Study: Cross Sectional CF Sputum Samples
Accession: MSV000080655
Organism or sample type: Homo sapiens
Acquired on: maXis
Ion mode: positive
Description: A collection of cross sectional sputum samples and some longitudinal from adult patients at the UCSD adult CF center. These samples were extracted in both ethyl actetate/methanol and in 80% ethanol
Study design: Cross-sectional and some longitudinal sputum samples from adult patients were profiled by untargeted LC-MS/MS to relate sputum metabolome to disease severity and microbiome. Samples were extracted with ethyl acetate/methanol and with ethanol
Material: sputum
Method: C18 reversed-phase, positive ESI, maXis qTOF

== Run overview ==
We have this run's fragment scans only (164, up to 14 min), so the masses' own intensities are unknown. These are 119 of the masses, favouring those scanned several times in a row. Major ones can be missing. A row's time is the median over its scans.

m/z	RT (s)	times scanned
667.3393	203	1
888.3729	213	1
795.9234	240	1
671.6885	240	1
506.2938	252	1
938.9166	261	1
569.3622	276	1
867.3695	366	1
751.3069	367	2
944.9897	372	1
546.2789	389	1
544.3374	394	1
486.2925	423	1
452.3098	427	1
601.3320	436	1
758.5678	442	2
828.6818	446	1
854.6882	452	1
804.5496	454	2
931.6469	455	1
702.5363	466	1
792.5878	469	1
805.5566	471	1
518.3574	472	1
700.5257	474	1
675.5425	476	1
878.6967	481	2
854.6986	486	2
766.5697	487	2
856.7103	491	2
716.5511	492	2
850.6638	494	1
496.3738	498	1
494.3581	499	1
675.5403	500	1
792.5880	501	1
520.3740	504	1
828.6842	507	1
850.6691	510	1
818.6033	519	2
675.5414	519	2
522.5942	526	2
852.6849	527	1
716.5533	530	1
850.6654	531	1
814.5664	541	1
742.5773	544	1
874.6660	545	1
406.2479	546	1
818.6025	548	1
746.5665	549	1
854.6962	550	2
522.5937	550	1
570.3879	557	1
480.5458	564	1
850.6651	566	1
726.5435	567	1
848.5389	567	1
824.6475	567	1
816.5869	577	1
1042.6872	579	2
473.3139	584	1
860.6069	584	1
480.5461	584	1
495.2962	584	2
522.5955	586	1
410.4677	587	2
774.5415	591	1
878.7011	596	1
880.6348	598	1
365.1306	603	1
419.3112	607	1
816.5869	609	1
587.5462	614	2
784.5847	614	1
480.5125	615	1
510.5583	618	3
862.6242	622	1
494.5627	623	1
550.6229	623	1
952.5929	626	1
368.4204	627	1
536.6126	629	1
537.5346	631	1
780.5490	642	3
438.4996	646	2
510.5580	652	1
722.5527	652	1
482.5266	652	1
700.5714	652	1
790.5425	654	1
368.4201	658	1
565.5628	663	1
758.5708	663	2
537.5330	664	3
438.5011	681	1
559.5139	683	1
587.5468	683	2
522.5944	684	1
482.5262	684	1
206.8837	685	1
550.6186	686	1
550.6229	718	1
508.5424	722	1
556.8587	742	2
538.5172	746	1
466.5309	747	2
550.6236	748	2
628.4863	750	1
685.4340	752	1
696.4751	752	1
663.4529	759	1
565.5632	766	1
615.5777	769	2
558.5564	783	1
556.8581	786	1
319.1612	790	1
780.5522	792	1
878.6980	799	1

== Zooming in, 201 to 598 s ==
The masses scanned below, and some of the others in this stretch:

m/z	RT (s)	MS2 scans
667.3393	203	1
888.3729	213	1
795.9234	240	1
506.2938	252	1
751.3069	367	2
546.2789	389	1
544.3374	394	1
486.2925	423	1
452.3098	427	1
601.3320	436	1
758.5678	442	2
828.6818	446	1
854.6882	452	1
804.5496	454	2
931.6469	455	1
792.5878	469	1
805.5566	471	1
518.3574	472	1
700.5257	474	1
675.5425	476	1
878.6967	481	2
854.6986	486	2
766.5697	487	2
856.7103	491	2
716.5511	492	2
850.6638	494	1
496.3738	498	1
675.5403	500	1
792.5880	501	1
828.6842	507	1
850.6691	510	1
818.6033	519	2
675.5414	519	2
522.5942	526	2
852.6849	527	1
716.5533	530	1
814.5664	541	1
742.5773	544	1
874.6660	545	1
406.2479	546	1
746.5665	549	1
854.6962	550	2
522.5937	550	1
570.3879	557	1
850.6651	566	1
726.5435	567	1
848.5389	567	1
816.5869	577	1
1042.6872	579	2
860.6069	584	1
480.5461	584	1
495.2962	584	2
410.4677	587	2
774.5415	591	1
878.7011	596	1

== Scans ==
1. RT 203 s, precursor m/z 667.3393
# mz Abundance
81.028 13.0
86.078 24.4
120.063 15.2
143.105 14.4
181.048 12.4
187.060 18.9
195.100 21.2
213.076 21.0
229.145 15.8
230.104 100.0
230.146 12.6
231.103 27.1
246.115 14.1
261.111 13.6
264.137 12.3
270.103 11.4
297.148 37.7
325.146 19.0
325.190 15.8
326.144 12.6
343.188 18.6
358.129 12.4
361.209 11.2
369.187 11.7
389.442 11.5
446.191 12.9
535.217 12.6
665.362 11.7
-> No confident match or formula.

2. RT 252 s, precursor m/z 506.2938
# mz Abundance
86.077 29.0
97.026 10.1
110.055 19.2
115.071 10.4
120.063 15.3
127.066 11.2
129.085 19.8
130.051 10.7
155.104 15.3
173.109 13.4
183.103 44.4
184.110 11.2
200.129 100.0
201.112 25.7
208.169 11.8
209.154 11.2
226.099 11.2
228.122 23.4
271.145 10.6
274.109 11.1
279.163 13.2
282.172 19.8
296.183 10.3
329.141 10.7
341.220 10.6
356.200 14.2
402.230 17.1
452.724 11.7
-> Unassigned.

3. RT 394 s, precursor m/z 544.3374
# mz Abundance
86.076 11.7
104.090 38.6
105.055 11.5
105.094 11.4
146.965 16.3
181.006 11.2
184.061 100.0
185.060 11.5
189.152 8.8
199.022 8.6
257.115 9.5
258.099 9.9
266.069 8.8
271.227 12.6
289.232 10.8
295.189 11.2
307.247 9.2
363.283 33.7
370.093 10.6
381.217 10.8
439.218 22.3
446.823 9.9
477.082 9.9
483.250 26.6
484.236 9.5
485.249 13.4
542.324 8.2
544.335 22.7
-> Best ion formula, uncertain: C28H51NO7P+. This scan alone may not settle the call.
Peak assignments:
105.055: C4H9O3+
181.006: C8H6O3P+
185.060: C12H9O2+
257.115: C9H22O6P+
271.227: C16H31O3+
295.189: C17H27O4+
381.217: C21H34O4P+
544.335: C28H51NO7P+ (precursor)

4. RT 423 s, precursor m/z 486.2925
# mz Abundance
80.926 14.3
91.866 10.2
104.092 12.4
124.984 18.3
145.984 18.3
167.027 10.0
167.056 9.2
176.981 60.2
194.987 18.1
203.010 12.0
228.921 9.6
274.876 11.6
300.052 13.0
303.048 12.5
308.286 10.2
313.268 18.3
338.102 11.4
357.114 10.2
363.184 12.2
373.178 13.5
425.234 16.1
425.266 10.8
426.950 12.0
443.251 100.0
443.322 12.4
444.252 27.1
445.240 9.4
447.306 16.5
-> Best ion formula, uncertain: C23H46NNaO6P+. This scan alone may not settle the call.

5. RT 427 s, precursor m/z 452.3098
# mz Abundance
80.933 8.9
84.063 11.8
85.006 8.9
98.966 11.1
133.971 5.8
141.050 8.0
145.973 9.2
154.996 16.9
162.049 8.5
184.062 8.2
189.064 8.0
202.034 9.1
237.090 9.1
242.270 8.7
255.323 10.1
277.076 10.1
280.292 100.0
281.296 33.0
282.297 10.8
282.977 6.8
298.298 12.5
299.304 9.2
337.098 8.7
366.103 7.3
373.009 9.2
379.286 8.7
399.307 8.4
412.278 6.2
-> Best ion formula, uncertain: C22H47NO6P+. This scan alone may not settle the call. Much of the strong signal is not assigned to this ion.

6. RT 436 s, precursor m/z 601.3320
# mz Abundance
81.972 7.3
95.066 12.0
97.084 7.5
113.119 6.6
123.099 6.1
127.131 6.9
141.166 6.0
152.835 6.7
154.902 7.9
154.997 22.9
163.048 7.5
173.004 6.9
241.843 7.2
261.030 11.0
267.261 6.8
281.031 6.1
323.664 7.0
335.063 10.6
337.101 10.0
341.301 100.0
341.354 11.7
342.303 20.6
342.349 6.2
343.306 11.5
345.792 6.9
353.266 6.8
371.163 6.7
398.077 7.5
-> Ion formula C27H54O12P+; adduct and structure open. This scan alone may not settle the call.

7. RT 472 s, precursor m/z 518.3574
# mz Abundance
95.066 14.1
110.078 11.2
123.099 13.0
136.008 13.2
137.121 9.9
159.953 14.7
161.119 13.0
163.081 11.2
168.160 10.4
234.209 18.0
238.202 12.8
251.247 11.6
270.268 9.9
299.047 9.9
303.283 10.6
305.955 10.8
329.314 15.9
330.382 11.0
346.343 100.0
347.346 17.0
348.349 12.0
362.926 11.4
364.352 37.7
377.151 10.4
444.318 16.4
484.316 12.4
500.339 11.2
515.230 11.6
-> Best ion formula, uncertain: C27H53NO6P+. This scan alone may not settle the call.

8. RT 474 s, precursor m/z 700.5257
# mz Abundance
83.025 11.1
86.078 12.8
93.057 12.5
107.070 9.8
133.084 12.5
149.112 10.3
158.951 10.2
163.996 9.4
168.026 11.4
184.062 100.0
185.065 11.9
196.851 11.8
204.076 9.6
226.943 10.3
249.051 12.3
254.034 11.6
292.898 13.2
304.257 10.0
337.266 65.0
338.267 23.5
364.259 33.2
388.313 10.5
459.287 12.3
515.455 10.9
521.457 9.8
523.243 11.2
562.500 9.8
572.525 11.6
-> Best ion formula, uncertain: C39H75NO7P+.

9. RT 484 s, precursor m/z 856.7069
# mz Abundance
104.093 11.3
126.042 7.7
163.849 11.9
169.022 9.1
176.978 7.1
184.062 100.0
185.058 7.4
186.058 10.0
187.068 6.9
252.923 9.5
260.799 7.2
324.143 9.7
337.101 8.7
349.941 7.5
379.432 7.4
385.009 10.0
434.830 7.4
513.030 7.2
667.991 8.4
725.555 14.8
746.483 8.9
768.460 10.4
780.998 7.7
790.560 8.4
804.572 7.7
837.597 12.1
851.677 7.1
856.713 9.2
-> Best ion formula, uncertain: C50H97NO7P+. What was isolated is the M+2 isotope of that ion.

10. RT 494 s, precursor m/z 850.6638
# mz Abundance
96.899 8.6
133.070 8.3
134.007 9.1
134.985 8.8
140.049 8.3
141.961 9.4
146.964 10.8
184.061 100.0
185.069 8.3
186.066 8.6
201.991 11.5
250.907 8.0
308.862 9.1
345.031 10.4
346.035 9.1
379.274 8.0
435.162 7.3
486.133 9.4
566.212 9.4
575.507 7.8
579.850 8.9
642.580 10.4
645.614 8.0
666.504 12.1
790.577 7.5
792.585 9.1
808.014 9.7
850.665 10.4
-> A weak lead: PC O-42:5, C50H92NO7P, [M+H]+. This scan alone may not settle the call.
Peak assignments:
134.985: C3H4O4P+
140.049: C10H6N+
201.991: C6H5NO5P+
575.507: C37H67O4+
642.580: C42H76NO3+
792.585: C46H83NO7P+
850.665: C50H93NO7P+ (precursor)

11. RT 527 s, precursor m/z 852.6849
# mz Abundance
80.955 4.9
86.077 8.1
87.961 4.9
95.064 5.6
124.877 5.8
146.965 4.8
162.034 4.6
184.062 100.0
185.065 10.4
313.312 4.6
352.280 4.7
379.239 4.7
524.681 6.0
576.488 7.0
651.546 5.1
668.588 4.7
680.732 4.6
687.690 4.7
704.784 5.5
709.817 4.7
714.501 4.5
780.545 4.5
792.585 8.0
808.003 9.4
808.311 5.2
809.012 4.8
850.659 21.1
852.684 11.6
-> Best ion formula, uncertain: C50H95NO7P+. This scan alone may not settle the call.

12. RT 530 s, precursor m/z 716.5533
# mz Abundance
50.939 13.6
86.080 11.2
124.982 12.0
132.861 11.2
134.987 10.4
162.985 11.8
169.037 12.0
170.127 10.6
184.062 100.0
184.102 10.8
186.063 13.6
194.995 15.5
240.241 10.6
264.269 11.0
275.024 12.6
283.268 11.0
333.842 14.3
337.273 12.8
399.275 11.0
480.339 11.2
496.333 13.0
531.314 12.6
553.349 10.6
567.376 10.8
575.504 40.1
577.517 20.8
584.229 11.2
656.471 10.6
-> Best ion formula, uncertain: C40H79NO7P+. This scan alone may not settle the call.

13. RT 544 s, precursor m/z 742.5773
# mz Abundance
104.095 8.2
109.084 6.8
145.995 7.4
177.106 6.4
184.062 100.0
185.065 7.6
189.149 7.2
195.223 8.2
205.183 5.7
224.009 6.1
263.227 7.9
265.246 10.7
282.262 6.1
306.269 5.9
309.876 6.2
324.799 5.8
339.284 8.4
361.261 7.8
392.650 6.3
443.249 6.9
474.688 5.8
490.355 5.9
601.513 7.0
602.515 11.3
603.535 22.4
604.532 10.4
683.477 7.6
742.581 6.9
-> Best ion formula, uncertain: C42H81NO7P+. This scan alone may not settle the call.

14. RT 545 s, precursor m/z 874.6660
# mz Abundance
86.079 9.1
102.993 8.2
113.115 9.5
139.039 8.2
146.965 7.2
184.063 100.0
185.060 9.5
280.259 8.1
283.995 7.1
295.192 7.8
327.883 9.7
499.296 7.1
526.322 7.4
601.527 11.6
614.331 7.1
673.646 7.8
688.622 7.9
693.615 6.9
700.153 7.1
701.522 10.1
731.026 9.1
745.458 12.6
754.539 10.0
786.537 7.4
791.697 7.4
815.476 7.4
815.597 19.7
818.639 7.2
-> Best ion formula, uncertain: C52H93NO7P+. Likely class: Glycerophospholipids. This scan alone may not settle the call.
Peak assignments:
139.039: C7H7O3+
185.060: C12H9O2+
283.995: C10H7NO7P+
673.646: C45H85O3+
688.622: C44H82NO4+
815.597: C49H84O7P+
818.639: C49H89NO6P+

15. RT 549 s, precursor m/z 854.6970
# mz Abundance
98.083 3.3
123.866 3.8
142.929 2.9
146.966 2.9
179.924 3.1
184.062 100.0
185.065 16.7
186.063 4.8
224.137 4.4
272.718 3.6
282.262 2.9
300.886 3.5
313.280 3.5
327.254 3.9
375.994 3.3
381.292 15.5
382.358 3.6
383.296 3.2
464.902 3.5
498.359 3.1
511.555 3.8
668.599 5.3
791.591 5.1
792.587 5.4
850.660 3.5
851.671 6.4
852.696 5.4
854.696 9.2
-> Best ion formula, uncertain: C50H97NO7P+. This scan alone may not settle the call.

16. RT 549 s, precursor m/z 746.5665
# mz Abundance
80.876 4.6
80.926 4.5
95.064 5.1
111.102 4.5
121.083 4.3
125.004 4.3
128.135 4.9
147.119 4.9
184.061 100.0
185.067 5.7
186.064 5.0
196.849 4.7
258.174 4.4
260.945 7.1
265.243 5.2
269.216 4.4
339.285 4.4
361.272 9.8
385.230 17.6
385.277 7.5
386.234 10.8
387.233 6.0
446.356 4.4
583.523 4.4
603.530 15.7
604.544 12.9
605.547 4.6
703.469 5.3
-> Best ion formula, uncertain: C41H81NO8P+. Likely class: Glycerophospholipids.
Peak assignments:
361.272: C23H37O3+
386.234: C23H32NO4+
583.523: C36H72O3P+
604.544: C35H75NO4P+

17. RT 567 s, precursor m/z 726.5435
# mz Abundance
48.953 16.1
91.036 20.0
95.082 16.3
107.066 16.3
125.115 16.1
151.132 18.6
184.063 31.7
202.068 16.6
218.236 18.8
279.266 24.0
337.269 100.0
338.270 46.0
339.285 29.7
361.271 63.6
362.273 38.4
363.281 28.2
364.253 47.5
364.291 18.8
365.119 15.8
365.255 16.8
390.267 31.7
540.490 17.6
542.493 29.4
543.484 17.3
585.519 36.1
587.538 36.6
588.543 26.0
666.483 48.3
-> Best ion formula, uncertain: C41H77NO7P+.

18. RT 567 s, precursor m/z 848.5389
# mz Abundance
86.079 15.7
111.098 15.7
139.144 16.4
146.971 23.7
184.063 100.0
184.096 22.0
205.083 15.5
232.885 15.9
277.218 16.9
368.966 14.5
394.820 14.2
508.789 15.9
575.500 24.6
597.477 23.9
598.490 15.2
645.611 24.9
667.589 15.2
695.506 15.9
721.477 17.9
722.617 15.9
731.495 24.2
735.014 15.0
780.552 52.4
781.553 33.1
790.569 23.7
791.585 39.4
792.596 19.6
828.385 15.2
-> Best ion formula, uncertain: C45H80NNaO10P+. This ion alone may not settle the call.

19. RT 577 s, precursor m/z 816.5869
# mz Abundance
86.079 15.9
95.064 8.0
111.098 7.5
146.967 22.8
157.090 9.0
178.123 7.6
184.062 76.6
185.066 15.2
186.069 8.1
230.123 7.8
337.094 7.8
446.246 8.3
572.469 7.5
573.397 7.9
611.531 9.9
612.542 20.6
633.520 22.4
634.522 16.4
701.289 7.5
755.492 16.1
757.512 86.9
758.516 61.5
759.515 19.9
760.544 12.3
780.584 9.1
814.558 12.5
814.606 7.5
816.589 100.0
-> Best ion formula, uncertain: C46H84NNaO7P+. Likely class: Glycerophospholipids.
Peak assignments:
157.090: C11H11N+•
178.123: C11H16NO+
612.542: C35H76NNaO3P+
757.512: C43H75NaO7P+
816.589: C46H84NNaO7P+ (precursor)

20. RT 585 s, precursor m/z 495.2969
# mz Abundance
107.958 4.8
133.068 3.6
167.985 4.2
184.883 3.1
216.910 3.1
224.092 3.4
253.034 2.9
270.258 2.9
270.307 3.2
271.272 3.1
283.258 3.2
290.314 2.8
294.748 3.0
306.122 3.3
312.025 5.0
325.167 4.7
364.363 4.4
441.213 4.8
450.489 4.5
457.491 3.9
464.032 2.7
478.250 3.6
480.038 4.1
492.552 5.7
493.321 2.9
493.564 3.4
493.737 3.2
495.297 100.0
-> Best ion formula, uncertain: C29H45NaO3P+. This ion alone may not settle the call.

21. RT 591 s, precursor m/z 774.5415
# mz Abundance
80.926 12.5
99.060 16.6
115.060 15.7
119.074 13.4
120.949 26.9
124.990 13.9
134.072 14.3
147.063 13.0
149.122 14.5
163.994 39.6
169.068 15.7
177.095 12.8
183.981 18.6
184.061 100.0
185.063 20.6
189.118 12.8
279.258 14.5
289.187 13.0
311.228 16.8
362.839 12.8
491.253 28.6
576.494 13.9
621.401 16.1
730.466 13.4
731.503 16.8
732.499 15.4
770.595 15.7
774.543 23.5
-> Best ion formula, uncertain: C45H77NO7P+. This scan alone may not settle the call.

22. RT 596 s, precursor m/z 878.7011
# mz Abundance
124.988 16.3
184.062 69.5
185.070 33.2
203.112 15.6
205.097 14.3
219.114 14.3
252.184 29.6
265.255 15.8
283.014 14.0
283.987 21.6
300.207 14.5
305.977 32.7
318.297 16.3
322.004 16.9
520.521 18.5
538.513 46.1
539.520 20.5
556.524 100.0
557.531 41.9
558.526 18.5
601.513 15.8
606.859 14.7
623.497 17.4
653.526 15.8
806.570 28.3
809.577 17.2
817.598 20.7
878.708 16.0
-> Best ion formula, uncertain: C52H97NO7P+. This scan alone may not settle the call.

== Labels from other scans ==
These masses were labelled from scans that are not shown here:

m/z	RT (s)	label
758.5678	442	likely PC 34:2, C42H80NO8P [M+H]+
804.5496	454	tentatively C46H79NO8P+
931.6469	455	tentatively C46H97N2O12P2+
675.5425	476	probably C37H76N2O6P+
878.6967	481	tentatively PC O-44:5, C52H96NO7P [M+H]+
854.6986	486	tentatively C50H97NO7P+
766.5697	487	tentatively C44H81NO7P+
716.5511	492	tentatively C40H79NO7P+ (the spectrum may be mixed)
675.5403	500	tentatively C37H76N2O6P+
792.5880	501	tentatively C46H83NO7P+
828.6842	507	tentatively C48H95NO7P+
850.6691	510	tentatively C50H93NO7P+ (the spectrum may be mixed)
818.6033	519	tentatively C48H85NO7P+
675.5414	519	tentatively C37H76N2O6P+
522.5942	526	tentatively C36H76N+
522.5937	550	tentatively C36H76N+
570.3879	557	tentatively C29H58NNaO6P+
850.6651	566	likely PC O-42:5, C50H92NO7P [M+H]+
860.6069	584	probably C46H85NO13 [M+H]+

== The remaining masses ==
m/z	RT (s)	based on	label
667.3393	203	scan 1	unknown
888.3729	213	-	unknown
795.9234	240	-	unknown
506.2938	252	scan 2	unknown
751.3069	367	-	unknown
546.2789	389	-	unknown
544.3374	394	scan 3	tentatively C28H51NO7P+
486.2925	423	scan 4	tentatively C23H46NNaO6P+
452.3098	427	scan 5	tentatively C22H47NO6P+ (the spectrum may be mixed)
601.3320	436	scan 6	probably C27H54O12P+
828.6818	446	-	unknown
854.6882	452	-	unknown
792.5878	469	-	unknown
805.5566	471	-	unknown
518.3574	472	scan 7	tentatively C27H53NO6P+
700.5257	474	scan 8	tentatively C39H75NO7P+
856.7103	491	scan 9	perhaps an isotope peak of C50H97NO7P+
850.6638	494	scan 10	tentatively PC O-42:5, C50H92NO7P [M+H]+
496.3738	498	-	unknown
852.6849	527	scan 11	tentatively C50H95NO7P+
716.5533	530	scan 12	tentatively C40H79NO7P+
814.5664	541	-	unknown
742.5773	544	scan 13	tentatively C42H81NO7P+
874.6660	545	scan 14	tentatively C52H93NO7P+
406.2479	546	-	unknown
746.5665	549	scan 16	tentatively C41H81NO8P+
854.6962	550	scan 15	tentatively C50H97NO7P+
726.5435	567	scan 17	tentatively C41H77NO7P+
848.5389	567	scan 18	tentatively C45H80NNaO10P+
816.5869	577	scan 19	tentatively C46H84NNaO7P+
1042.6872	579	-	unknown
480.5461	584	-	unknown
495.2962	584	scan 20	tentatively C29H45NaO3P+
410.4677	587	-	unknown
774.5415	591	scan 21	tentatively C45H77NO7P+
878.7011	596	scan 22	tentatively C52H97NO7P+